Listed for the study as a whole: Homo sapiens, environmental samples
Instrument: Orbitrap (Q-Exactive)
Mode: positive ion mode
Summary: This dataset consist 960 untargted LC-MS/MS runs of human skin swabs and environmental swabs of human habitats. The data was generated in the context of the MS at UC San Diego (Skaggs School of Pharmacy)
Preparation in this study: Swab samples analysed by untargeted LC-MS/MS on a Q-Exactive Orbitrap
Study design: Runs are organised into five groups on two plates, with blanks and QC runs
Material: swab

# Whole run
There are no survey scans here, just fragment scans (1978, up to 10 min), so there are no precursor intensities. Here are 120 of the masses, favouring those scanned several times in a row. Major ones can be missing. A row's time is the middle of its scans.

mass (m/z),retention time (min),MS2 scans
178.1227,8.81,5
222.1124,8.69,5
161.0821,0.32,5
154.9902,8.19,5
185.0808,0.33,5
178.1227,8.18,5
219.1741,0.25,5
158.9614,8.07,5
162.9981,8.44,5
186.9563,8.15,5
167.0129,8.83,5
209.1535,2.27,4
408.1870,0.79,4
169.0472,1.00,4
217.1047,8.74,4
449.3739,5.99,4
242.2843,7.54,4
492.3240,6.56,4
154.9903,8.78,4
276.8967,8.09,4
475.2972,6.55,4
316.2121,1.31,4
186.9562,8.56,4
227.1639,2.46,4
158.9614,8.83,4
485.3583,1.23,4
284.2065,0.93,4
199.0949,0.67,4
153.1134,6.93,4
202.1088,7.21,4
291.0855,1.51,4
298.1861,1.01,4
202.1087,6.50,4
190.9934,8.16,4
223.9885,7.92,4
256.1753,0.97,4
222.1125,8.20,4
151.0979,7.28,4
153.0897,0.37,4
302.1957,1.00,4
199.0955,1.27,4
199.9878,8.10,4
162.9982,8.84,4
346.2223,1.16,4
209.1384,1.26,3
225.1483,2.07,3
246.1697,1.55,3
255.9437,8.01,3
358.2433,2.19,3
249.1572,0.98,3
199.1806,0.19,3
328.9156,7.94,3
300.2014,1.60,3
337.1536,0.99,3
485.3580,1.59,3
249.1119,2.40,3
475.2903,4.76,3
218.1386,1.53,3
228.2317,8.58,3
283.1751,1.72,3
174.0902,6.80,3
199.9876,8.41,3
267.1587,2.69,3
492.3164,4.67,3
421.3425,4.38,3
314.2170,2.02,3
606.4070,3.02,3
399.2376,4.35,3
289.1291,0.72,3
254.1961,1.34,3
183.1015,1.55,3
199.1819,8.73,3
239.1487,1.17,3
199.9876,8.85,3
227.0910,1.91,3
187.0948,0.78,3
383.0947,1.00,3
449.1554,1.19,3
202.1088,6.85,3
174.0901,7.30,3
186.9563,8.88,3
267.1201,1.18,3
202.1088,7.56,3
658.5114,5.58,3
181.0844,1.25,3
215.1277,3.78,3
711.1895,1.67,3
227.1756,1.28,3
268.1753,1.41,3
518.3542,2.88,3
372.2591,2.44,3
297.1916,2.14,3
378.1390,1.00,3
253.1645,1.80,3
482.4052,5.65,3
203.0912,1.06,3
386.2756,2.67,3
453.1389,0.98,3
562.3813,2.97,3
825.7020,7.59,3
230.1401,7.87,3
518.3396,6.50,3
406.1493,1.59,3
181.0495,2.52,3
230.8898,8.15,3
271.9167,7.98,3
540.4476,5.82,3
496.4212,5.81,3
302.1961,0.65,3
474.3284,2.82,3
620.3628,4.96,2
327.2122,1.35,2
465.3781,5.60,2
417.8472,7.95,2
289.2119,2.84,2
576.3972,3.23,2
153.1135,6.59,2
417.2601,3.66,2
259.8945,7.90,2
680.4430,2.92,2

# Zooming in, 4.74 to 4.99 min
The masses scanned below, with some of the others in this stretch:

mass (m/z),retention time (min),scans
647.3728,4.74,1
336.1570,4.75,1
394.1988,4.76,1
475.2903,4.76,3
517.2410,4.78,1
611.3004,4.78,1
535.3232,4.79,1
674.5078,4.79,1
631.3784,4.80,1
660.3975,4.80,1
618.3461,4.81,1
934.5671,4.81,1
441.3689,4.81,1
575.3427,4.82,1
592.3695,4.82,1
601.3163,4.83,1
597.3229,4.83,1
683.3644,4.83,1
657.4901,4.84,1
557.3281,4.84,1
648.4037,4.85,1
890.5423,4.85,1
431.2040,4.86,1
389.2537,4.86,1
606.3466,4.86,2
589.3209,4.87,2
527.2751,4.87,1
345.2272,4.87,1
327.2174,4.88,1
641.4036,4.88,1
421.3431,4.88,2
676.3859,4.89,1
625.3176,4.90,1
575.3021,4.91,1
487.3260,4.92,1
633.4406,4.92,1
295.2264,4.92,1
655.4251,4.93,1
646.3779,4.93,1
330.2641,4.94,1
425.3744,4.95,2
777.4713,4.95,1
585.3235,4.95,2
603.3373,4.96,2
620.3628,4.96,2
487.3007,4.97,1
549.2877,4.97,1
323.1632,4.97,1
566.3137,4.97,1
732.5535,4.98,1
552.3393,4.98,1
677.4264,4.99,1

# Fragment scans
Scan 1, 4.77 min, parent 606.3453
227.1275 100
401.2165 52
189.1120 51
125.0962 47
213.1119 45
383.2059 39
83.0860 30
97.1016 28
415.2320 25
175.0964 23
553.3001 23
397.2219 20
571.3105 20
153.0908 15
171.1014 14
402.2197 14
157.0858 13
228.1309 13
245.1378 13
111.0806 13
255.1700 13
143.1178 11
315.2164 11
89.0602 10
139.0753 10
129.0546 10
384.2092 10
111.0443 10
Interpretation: Tentative composition C29H52NO12+.
Assigned peaks:
- m/z 571.3105 C29H47O11+ loss of H2O + NH3
- m/z 553.3001 C29H45O10+ loss of 2 H2O + NH3
- m/z 415.2320 C21H35O8+
- m/z 401.2165 C20H33O8+
- m/z 397.2219 C21H33O7+
- m/z 383.2059 C20H31O7+
- m/z 315.2164 C17H31O5+
- m/z 227.1275 C12H19O4+
- m/z 213.1119 C11H17O4+
- m/z 189.1120 C9H17O4+
- m/z 175.0964 C8H15O4+
- m/z 171.1014 C9H15O3+
- m/z 157.0858 C8H13O3+
- m/z 153.0908 C9H13O2+
- m/z 139.0753 C8H11O2+
- m/z 129.0546 C6H9O3+
- m/z 125.0962 C8H13O+
- m/z 111.0806 C7H11O+
- m/z 111.0443 C6H7O2+
- m/z 97.1016 C7H13+
- m/z 89.0602 C4H9O2+
- m/z 83.0860 C6H11+

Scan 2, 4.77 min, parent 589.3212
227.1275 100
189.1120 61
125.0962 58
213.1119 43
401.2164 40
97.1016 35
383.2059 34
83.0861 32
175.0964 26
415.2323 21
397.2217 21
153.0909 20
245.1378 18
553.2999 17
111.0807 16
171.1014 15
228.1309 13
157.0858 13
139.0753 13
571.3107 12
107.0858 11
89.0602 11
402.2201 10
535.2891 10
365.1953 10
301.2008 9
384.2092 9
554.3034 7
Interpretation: Tentative composition C29H49O12+.
Assigned peaks:
- m/z 571.3107 C29H47O11+ loss of H2O
- m/z 553.2999 C29H45O10+ loss of 2 H2O
- m/z 415.2323 C21H35O8+
- m/z 401.2164 C20H33O8+
- m/z 397.2217 C21H33O7+
- m/z 383.2059 C20H31O7+
- m/z 301.2008 C16H29O5+
- m/z 245.1378 C12H21O5+
- m/z 227.1275 C12H19O4+
- m/z 213.1119 C11H17O4+
- m/z 189.1120 C9H17O4+
- m/z 175.0964 C8H15O4+
- m/z 171.1014 C9H15O3+
- m/z 157.0858 C8H13O3+
- m/z 153.0909 C9H13O2+
- m/z 139.0753 C8H11O2+
- m/z 125.0962 C8H13O+
- m/z 111.0807 C7H11O+
- m/z 107.0858 C8H11+
- m/z 97.1016 C7H13+
- m/z 89.0602 C4H9O2+
- m/z 83.0861 C6H11+

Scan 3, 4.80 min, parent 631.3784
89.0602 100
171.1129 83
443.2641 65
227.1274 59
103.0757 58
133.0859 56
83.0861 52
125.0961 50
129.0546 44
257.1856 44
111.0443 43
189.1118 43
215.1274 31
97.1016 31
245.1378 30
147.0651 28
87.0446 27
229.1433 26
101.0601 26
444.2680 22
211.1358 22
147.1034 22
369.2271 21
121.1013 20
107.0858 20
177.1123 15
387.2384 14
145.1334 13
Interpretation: Low-mass fragments fit 171.1129 C8H15N2O2+, 145.1334 C7H17N2O+, 129.0546 C6H9O3+, 125.0961 C8H13O+, 121.1013 C9H13+, 111.0443 C6H7O2+, 107.0858 C8H11+, 103.0757 C5H11O2+, 101.0601 C5H9O2+, 97.1016 C7H13+, 89.0602 C4H9O2+, 87.0446 C4H7O2+, 83.0861 C6H11+. Possible markers: 89.0602 (polyethylene glycol unit). No confident formula. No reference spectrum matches.

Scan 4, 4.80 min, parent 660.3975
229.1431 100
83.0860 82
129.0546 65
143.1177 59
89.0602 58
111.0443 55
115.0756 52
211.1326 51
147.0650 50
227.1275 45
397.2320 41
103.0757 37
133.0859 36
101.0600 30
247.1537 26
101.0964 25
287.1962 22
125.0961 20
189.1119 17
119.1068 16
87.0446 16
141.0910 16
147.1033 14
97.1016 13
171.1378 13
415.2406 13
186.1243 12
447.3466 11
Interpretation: Low-mass fragments fit 143.1177 C7H15N2O+, 141.0910 C8H13O2+, 129.0546 C6H9O3+, 125.0961 C8H13O+, 119.1068 C6H15O2+, 115.0756 C6H11O2+, 111.0443 C6H7O2+, 103.0757 C5H11O2+, 101.0964 C6H13O+, 101.0600 C5H9O2+, 97.1016 C7H13+, 89.0602 C4H9O2+, 87.0446 C4H7O2+, 83.0860 C6H11+. Possible markers: 89.0602 (polyethylene glycol unit). No confident formula. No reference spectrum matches.

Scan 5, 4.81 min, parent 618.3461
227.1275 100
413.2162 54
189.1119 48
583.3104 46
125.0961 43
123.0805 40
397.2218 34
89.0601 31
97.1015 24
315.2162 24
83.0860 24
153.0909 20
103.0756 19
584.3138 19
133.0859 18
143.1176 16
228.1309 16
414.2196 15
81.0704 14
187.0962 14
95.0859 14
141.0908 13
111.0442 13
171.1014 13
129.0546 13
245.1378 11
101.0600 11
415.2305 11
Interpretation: Mass differences fit H2O + NH3 to 583.3104. Low-mass fragments fit 171.1014 C9H15O3+, 143.1176 C7H15N2O+, 141.0908 C8H13O2+, 129.0546 C6H9O3+, 125.0961 C8H13O+, 123.0805 C8H11O+, 111.0442 C6H7O2+, 103.0756 C5H11O2+, 101.0600 C5H9O2+, 97.1015 C7H13+, 95.0859 C7H11+, 89.0601 C4H9O2+, 83.0860 C6H11+, 81.0704 C6H9+. Possible markers: 89.0601 (polyethylene glycol unit). No confident formula. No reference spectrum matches.

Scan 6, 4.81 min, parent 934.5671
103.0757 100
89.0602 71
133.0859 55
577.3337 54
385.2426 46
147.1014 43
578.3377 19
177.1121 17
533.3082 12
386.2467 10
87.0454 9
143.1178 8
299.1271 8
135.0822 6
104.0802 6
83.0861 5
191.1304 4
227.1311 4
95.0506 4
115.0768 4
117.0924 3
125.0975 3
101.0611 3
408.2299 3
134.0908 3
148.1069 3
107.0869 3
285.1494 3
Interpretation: Low-mass fragments fit 147.1014 C7H15O3+, 143.1178 C7H15N2O+, 103.0757 C5H11O2+, 89.0602 C4H9O2+, 83.0861 C6H11+. Possible markers: 89.0602 (polyethylene glycol unit). No confident formula. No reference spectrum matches.

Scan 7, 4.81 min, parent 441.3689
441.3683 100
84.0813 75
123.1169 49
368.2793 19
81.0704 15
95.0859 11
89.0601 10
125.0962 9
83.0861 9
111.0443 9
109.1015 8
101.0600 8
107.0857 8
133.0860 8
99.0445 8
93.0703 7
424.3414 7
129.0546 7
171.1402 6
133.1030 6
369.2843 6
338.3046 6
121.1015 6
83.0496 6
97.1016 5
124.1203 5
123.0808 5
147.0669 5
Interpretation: Low-mass fragments fit 147.0669 C7H7N4+, 129.0546 C6H9O3+, 125.0962 C8H13O+, 123.1169 C9H15+, 123.0808 C8H11O+, 121.1015 C9H13+, 111.0443 C6H7O2+, 109.1015 C8H13+, 107.0857 C8H11+, 101.0600 C5H9O2+, 99.0445 C5H7O2+, 97.1016 C7H13+, 95.0859 C7H11+, 93.0703 C7H9+, 89.0601 C4H9O2+, 84.0813 C5H10N+, 83.0861 C6H11+, 83.0496 C5H7O+, 81.0704 C6H9+. Possible markers: 84.0813 (lysine or pipecolate immonium). No confident formula. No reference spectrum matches.

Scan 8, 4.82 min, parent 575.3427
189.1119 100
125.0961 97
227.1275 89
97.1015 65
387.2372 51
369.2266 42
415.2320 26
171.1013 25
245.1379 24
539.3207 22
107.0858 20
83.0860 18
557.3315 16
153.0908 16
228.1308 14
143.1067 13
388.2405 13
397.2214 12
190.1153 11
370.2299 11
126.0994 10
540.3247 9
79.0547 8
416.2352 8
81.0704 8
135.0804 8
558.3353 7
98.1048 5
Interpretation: Tentative composition C29H51O11+.
Assigned peaks:
- m/z 557.3315 C29H49O10+ loss of H2O
- m/z 539.3207 C29H47O9+ loss of 2 H2O
- m/z 387.2372 C20H35O7+
- m/z 369.2266 C20H33O6+
- m/z 245.1379 C12H21O5+
- m/z 227.1275 C12H19O4+
- m/z 189.1119 C9H17O4+
- m/z 171.1013 C9H15O3+
- m/z 153.0908 C9H13O2+
- m/z 143.1067 C8H15O2+
- m/z 135.0804 C9H11O+
- m/z 125.0961 C8H13O+
- m/z 107.0858 C8H11+
- m/z 97.1015 C7H13+
- m/z 83.0860 C6H11+
- m/z 81.0704 C6H9+
- m/z 79.0547 C6H7+

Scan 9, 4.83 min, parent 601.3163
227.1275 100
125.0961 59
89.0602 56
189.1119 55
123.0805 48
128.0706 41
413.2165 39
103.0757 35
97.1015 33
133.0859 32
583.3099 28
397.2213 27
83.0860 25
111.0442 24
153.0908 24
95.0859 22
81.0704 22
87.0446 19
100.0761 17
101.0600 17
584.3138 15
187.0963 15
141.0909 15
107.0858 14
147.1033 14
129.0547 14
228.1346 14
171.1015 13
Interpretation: Low-mass fragments fit 171.1015 C9H15O3+, 141.0909 C8H13O2+, 129.0547 C6H9O3+, 128.0706 C6H10NO2+, 125.0961 C8H13O+, 123.0805 C8H11O+, 111.0442 C6H7O2+, 107.0858 C8H11+, 103.0757 C5H11O2+, 101.0600 C5H9O2+, 100.0761 C5H10NO+, 97.1015 C7H13+, 95.0859 C7H11+, 89.0602 C4H9O2+, 87.0446 C4H7O2+, 83.0860 C6H11+, 81.0704 C6H9+. Possible markers: 89.0602 (polyethylene glycol unit). No confident formula. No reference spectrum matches.

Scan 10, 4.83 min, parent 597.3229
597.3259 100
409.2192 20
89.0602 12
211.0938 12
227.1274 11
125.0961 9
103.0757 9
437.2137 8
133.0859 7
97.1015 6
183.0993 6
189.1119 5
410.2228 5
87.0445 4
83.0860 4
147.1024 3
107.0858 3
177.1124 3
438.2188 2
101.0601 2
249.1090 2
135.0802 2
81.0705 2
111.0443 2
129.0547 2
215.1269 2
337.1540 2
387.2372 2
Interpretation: Tentative composition C29H50NaO11+.
Assigned peaks:
- m/z 597.3259 C29H50NaO11+ precursor
- m/z 409.2192 C20H34NaO7+
- m/z 227.1274 C12H19O4+
- m/z 211.0938 C9H16NaO4+
- m/z 189.1119 C9H17O4+
- m/z 183.0993 C8H16NaO3+
- m/z 147.1024 C7H15O3+
- m/z 135.0802 C9H11O+
- m/z 129.0547 C6H9O3+
- m/z 125.0961 C8H13O+
- m/z 111.0443 C6H7O2+
- m/z 107.0858 C8H11+
- m/z 103.0757 C5H11O2+
- m/z 101.0601 C5H9O2+
- m/z 97.1015 C7H13+
- m/z 89.0602 C4H9O2+
- m/z 87.0445 C4H7O2+
- m/z 83.0860 C6H11+
- m/z 81.0705 C6H9+

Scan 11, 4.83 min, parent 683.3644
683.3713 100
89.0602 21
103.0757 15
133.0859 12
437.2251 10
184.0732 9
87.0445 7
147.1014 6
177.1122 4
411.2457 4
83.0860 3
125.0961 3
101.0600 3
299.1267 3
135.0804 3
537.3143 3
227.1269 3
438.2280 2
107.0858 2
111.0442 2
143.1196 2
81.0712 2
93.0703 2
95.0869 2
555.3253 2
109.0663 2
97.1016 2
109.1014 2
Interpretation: Low-mass fragments fit 147.1014 C7H15O3+, 135.0804 C9H11O+, 125.0961 C8H13O+, 111.0442 C6H7O2+, 109.1014 C8H13+, 107.0858 C8H11+, 103.0757 C5H11O2+, 101.0600 C5H9O2+, 97.1016 C7H13+, 93.0703 C7H9+, 89.0602 C4H9O2+, 87.0445 C4H7O2+, 83.0860 C6H11+. Possible markers: 89.0602 (polyethylene glycol unit). No confident formula. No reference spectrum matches.

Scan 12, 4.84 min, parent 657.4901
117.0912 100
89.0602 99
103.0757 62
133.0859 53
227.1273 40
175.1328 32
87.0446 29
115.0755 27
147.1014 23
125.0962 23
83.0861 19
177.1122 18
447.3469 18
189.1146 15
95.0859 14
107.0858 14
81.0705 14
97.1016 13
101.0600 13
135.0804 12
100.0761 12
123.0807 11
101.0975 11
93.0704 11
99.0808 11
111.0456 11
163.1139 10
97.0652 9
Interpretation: Low-mass fragments fit 147.1014 C7H15O3+, 135.0804 C9H11O+, 125.0962 C8H13O+, 123.0807 C8H11O+, 117.0912 C6H13O2+, 115.0755 C6H11O2+, 107.0858 C8H11+, 103.0757 C5H11O2+, 101.0600 C5H9O2+, 100.0761 C5H10NO+, 99.0808 C6H11O+, 97.1016 C7H13+, 97.0652 C6H9O+, 95.0859 C7H11+, 93.0704 C7H9+, 89.0602 C4H9O2+, 87.0446 C4H7O2+, 83.0861 C6H11+, 81.0705 C6H9+. Possible markers: 89.0602 (polyethylene glycol unit). No confident formula. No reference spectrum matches.

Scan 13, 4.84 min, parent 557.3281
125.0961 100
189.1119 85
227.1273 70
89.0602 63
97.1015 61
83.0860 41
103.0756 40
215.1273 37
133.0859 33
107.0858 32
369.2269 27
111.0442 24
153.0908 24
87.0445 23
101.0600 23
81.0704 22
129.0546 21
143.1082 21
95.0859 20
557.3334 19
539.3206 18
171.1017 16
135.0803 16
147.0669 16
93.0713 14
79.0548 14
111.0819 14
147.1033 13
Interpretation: Low-mass fragments fit 171.1017 C9H15O3+, 147.0669 C7H7N4+, 135.0803 C9H11O+, 129.0546 C6H9O3+, 125.0961 C8H13O+, 111.0442 C6H7O2+, 107.0858 C8H11+, 103.0756 C5H11O2+, 101.0600 C5H9O2+, 97.1015 C7H13+, 95.0859 C7H11+, 89.0602 C4H9O2+, 87.0445 C4H7O2+, 83.0860 C6H11+, 81.0704 C6H9+, 79.0548 C6H7+. Possible markers: 89.0602 (polyethylene glycol unit). Ranked ion formulas (unconfirmed): C25H45N6O8+, score 0.08. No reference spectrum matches.

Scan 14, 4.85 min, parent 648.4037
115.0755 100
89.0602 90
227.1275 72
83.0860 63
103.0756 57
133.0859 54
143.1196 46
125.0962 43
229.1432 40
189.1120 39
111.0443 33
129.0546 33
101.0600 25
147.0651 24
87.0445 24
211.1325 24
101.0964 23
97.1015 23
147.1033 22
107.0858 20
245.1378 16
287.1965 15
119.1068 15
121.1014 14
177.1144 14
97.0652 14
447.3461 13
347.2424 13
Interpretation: Low-mass fragments fit 129.0546 C6H9O3+, 125.0962 C8H13O+, 121.1014 C9H13+, 119.1068 C6H15O2+, 115.0755 C6H11O2+, 111.0443 C6H7O2+, 107.0858 C8H11+, 103.0756 C5H11O2+, 101.0964 C6H13O+, 101.0600 C5H9O2+, 97.1015 C7H13+, 97.0652 C6H9O+, 89.0602 C4H9O2+, 87.0445 C4H7O2+, 83.0860 C6H11+. Possible markers: 89.0602 (polyethylene glycol unit). No confident formula. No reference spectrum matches.

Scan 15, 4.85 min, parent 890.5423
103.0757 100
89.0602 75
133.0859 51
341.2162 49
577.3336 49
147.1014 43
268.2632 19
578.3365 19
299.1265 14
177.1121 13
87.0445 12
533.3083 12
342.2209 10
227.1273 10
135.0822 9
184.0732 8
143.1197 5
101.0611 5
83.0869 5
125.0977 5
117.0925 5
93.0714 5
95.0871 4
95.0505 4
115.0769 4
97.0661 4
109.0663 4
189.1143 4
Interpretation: Low-mass fragments fit 147.1014 C7H15O3+, 103.0757 C5H11O2+, 89.0602 C4H9O2+, 87.0445 C4H7O2+. Possible markers: 89.0602 (polyethylene glycol unit). No confident formula. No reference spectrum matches.

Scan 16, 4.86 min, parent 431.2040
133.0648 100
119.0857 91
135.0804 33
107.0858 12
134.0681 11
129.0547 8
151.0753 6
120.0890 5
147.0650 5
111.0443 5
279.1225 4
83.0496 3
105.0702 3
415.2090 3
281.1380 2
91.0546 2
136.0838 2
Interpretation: Tentative composition C24H31O7+. (p = 0.58).
Assigned peaks:
- m/z 279.1225 C15H19O5+
- m/z 151.0753 C9H11O2+
- m/z 147.0650 C6H11O4+
- m/z 135.0804 C9H11O+
- m/z 133.0648 C9H9O+
- m/z 129.0547 C6H9O3+
- m/z 119.0857 C9H11+
- m/z 111.0443 C6H7O2+
- m/z 107.0858 C8H11+

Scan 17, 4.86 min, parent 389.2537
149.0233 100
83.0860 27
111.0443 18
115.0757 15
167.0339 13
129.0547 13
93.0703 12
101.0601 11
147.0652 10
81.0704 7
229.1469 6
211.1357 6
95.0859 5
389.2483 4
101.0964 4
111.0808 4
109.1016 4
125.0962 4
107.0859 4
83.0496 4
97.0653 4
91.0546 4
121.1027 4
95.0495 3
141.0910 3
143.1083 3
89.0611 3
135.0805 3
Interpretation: Tentative composition C20H37O7+. Another ion of the same compound would help confirm this. (p = 0.61).
Assigned peaks:
- m/z 167.0339 C8H7O4+
- m/z 149.0233 C8H5O3+
- m/z 147.0652 C6H11O4+
- m/z 129.0547 C6H9O3+
- m/z 125.0962 C8H13O+
- m/z 115.0757 C6H11O2+
- m/z 111.0808 C7H11O+
- m/z 111.0443 C6H7O2+
- m/z 109.1016 C8H13+
- m/z 107.0859 C8H11+
- m/z 101.0964 C6H13O+
- m/z 101.0601 C5H9O2+
- m/z 95.0859 C7H11+
- m/z 93.0703 C7H9+
- m/z 83.0860 C6H11+
- m/z 81.0704 C6H9+

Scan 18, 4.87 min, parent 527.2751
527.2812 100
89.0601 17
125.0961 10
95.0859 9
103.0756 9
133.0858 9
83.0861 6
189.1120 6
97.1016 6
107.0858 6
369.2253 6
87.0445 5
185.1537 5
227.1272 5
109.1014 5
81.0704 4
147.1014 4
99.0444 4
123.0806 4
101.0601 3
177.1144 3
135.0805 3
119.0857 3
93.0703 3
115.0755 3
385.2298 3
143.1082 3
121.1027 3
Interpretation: Low-mass fragments fit 147.1014 C7H15O3+, 135.0805 C9H11O+, 125.0961 C8H13O+, 123.0806 C8H11O+, 119.0857 C9H11+, 115.0755 C6H11O2+, 109.1014 C8H13+, 107.0858 C8H11+, 103.0756 C5H11O2+, 101.0601 C5H9O2+, 99.0444 C5H7O2+, 97.1016 C7H13+, 95.0859 C7H11+, 93.0703 C7H9+, 89.0601 C4H9O2+, 87.0445 C4H7O2+, 83.0861 C6H11+, 81.0704 C6H9+. Possible markers: 89.0601 (polyethylene glycol unit). No confident formula. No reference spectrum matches.

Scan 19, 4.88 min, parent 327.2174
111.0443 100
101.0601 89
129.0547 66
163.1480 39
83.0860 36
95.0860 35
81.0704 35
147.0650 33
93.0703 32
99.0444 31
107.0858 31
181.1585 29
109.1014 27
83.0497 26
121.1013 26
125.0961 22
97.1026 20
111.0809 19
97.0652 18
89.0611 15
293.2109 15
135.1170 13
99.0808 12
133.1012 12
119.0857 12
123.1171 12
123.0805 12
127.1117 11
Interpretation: Tentative composition C18H31O5+. (p = 0.85).
Assigned peaks:
- m/z 181.1585 C12H21O+
- m/z 163.1480 C12H19+
- m/z 147.0650 C6H11O4+
- m/z 135.1170 C10H15+
- m/z 129.0547 C6H9O3+
- m/z 127.1117 C8H15O+
- m/z 125.0961 C8H13O+
- m/z 123.1171 C9H15+
- m/z 123.0805 C8H11O+
- m/z 121.1013 C9H13+
- m/z 119.0857 C9H11+
- m/z 111.0809 C7H11O+
- m/z 111.0443 C6H7O2+
- m/z 109.1014 C8H13+
- m/z 107.0858 C8H11+
- m/z 101.0601 C5H9O2+
- m/z 99.0808 C6H11O+
- m/z 99.0444 C5H7O2+
- m/z 97.0652 C6H9O+
- m/z 95.0860 C7H11+
- m/z 93.0703 C7H9+
- m/z 83.0860 C6H11+
- m/z 83.0497 C5H7O+
- m/z 81.0704 C6H9+

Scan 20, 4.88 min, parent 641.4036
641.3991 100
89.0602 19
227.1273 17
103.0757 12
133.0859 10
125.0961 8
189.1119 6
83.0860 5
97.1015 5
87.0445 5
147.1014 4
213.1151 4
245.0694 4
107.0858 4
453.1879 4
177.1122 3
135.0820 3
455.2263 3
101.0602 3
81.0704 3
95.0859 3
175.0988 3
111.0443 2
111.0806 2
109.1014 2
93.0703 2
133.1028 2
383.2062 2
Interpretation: Low-mass fragments fit 147.1014 C7H15O3+, 125.0961 C8H13O+, 111.0806 C7H11O+, 111.0443 C6H7O2+, 109.1014 C8H13+, 107.0858 C8H11+, 103.0757 C5H11O2+, 101.0602 C5H9O2+, 97.1015 C7H13+, 95.0859 C7H11+, 93.0703 C7H9+, 89.0602 C4H9O2+, 87.0445 C4H7O2+, 83.0860 C6H11+, 81.0704 C6H9+. Possible markers: 89.0602 (polyethylene glycol unit). No confident formula. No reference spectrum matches.

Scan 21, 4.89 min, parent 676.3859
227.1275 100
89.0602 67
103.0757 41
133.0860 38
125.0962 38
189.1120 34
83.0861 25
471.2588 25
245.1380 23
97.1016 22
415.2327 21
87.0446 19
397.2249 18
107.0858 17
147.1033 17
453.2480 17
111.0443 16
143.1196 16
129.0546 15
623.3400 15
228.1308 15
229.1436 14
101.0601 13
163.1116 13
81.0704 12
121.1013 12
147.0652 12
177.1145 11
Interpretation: Low-mass fragments fit 163.1116 C11H15O+, 147.0652 C6H11O4+, 129.0546 C6H9O3+, 125.0962 C8H13O+, 121.1013 C9H13+, 111.0443 C6H7O2+, 107.0858 C8H11+, 103.0757 C5H11O2+, 101.0601 C5H9O2+, 97.1016 C7H13+, 89.0602 C4H9O2+, 87.0446 C4H7O2+, 83.0861 C6H11+, 81.0704 C6H9+. Possible markers: 89.0602 (polyethylene glycol unit). No confident formula. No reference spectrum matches.

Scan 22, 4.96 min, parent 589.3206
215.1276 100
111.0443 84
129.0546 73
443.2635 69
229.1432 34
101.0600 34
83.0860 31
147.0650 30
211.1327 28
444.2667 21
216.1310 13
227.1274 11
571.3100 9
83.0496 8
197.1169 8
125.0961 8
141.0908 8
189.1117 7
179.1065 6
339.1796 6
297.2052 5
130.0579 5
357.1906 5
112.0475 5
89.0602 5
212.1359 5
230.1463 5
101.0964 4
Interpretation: Tentative composition C29H49O12+.
Assigned peaks:
- m/z 443.2635 C23H39O8+
- m/z 357.1906 C18H29O7+
- m/z 229.1432 C12H21O4+
- m/z 227.1274 C12H19O4+
- m/z 215.1276 C11H19O4+
- m/z 211.1327 C12H19O3+
- m/z 197.1169 C11H17O3+
- m/z 189.1117 C9H17O4+
- m/z 179.1065 C11H15O2+
- m/z 147.0650 C6H11O4+
- m/z 141.0908 C8H13O2+
- m/z 129.0546 C6H9O3+
- m/z 125.0961 C8H13O+
- m/z 111.0443 C6H7O2+
- m/z 101.0964 C6H13O+
- m/z 101.0600 C5H9O2+
- m/z 89.0602 C4H9O2+
- m/z 83.0860 C6H11+
- m/z 83.0496 C5H7O+

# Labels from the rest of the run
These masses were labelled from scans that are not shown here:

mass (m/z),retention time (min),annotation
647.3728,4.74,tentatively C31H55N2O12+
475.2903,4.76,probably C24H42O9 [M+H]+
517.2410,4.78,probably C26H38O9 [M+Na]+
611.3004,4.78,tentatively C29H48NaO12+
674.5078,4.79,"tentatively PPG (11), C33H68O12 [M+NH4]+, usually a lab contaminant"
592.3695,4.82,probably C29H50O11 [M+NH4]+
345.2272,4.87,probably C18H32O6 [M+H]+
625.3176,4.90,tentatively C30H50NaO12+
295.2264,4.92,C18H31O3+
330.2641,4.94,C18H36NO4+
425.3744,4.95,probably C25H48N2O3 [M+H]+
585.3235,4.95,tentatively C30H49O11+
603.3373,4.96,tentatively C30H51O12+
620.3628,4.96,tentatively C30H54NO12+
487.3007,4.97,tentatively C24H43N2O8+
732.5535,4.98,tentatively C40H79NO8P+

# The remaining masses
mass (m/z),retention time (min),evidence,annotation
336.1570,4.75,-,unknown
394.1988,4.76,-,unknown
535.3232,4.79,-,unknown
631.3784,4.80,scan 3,unknown
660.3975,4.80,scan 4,unknown
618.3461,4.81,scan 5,unknown
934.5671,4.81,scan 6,unknown
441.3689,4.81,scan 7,unknown
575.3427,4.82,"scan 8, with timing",probably [M+H]+ of the molecule that gives 592.3695 (C29H50O11)
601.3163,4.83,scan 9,unknown
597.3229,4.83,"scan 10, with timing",probably [M+Na]+ of the molecule that gives 592.3695 (C29H50O11)
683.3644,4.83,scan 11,unknown
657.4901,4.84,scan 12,unknown
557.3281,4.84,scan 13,unknown
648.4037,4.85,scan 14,unknown
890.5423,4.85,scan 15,unknown
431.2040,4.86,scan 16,tentatively C24H31O7+
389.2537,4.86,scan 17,tentatively C20H37O7+
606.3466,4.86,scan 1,tentatively C29H52NO12+
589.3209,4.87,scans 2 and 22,tentatively C29H49O12+
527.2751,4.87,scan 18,unknown
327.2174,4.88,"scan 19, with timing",probably [M+H-H2O]+ of the molecule that gives 345.2272 (C18H32O6)
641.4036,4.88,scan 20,unknown
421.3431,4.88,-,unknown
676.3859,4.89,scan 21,unknown
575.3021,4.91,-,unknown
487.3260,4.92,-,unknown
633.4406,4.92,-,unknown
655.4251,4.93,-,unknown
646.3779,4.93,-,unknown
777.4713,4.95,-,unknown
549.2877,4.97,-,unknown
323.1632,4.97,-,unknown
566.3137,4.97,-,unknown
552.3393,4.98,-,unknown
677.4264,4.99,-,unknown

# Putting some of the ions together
- At 4.82 min, 3 masses probably come from one molecule, C29H50O11: 592.3695 [M+NH4]+, 575.3427 [M+H]+ and 597.3229 [M+Na]+.
- At 4.87 min, 2 masses probably come from one molecule, C18H32O6: 345.2272 [M+H]+ and 327.2174 [M+H-H2O]+.